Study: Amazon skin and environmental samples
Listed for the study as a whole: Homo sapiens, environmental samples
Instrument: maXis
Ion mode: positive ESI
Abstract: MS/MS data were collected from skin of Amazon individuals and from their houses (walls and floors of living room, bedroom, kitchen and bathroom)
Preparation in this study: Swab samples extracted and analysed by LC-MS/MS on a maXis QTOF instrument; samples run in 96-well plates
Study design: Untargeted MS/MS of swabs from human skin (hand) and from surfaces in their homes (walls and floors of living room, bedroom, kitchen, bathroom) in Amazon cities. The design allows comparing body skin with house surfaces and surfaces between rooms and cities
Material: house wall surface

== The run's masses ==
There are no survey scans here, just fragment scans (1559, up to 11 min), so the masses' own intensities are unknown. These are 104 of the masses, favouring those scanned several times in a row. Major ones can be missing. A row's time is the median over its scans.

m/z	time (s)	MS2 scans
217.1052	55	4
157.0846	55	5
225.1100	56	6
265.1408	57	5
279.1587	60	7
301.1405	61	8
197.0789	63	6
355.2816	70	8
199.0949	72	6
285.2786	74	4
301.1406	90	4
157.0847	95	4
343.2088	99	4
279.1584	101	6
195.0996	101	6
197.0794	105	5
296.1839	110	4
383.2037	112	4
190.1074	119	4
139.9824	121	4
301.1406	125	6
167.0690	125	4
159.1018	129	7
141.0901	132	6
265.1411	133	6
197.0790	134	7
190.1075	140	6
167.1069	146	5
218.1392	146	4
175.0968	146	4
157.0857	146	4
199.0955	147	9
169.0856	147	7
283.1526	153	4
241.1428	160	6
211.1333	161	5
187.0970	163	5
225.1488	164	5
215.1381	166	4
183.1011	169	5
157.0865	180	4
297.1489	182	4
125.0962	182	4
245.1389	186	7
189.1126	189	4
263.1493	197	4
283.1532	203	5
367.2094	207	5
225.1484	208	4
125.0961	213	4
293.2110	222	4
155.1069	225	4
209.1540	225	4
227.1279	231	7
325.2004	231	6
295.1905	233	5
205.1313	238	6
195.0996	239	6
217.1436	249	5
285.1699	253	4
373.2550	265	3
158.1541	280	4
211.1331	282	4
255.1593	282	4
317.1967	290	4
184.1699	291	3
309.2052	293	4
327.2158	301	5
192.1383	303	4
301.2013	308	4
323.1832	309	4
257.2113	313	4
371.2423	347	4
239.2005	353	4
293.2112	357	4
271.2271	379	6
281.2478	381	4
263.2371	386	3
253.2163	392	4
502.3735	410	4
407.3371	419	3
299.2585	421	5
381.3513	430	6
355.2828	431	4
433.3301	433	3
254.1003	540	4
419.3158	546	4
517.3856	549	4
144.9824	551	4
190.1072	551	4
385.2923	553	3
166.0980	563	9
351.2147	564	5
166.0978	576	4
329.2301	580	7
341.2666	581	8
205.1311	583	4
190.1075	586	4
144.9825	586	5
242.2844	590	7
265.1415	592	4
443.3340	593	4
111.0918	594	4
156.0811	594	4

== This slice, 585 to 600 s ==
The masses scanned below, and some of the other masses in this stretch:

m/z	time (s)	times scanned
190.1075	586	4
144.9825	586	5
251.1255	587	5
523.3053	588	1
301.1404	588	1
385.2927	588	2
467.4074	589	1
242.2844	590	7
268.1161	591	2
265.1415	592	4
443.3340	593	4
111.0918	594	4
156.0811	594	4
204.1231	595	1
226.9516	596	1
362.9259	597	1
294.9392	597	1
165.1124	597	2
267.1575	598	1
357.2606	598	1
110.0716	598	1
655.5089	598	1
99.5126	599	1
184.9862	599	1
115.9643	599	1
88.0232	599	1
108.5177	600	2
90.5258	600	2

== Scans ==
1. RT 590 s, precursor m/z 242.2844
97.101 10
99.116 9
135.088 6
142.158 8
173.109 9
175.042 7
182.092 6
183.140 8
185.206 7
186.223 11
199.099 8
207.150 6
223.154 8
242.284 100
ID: Composition C16H36N+; not identified further.

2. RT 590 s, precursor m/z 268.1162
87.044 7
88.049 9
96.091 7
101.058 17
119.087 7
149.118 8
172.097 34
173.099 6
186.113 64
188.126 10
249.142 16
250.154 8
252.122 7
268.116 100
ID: Tentative composition C11H19NNaO5+.
Structure candidates for C11H19NO5 [M+Na]+, most likely first:
  0.11 CC(=O)OCCCN(CCOC(C)=O)C(C)=O (in silico)
  0.89 not listed
Assigned peaks:
  268.116 = precursor
  186.113 = C9H16NO3+
  172.097 = C8H14NO3+
  149.118 = C7H17O3+
  87.044 = C4H7O2+

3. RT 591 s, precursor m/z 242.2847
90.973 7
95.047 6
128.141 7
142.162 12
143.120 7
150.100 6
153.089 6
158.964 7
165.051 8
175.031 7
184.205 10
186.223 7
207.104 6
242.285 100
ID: Composition C16H36N+; not identified further.

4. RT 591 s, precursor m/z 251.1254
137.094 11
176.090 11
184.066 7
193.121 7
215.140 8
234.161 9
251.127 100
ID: Tentative composition C12H20NaO4+.

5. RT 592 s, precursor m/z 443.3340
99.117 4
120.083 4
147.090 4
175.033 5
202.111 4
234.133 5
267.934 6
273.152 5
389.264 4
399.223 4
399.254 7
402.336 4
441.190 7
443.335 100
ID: By mass alone: 99.117 C7H15+.

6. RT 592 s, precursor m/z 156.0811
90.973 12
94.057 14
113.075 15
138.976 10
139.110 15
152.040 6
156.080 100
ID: Tentative composition C11H10N+. This scan alone may not settle the call.

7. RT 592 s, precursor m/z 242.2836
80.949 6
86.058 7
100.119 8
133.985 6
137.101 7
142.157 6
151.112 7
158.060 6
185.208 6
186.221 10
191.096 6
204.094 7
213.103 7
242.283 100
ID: Tentative composition C16H36N+.

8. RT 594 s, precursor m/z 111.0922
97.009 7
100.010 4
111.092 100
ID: Tentative composition C6H11N2+. This scan alone may not settle the call.

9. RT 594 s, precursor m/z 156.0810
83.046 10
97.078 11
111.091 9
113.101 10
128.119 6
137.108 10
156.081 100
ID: Tentative composition C11H10N+. This scan alone may not settle the call.

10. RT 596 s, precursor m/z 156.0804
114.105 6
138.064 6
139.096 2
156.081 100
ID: Tentative composition C11H10N+. This scan alone may not settle the call.

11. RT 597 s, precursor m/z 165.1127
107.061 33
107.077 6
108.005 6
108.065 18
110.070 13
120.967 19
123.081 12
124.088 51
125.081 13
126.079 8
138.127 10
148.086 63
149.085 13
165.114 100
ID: Composition C8H13N4+; not identified further. This scan alone may not settle the call.

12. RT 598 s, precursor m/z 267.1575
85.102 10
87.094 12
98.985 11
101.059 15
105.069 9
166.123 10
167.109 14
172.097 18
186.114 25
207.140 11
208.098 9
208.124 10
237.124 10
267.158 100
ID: Tentative composition C15H23O4+. This spectrum alone may not be enough to confirm it.

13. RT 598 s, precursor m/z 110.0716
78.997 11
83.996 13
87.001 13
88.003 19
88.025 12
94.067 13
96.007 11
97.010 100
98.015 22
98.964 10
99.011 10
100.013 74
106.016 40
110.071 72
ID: Tentative composition C5H8N3+. Much of the strong signal is not assigned to this ion.

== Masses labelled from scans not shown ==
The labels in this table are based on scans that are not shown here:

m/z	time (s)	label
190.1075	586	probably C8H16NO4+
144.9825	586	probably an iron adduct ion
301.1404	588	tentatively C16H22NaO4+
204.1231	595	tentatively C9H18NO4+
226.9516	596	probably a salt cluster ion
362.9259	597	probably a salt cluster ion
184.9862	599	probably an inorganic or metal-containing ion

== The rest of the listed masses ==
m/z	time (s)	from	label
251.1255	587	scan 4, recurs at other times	tentatively C12H20NaO4+ (perhaps background, or a peak's tail)
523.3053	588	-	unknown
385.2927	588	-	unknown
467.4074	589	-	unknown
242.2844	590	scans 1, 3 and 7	probably C16H36N+
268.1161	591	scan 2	tentatively C11H19NNaO5+
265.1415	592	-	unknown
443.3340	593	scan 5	unknown
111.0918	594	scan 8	tentatively C6H11N2+
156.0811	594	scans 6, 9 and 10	tentatively C11H10N+
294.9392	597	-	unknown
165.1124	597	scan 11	probably C8H13N4+
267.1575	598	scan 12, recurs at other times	tentatively C15H23O4+ (perhaps background, or a peak's tail)
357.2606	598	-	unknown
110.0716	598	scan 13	tentatively C5H8N3+ (the spectrum may be mixed)
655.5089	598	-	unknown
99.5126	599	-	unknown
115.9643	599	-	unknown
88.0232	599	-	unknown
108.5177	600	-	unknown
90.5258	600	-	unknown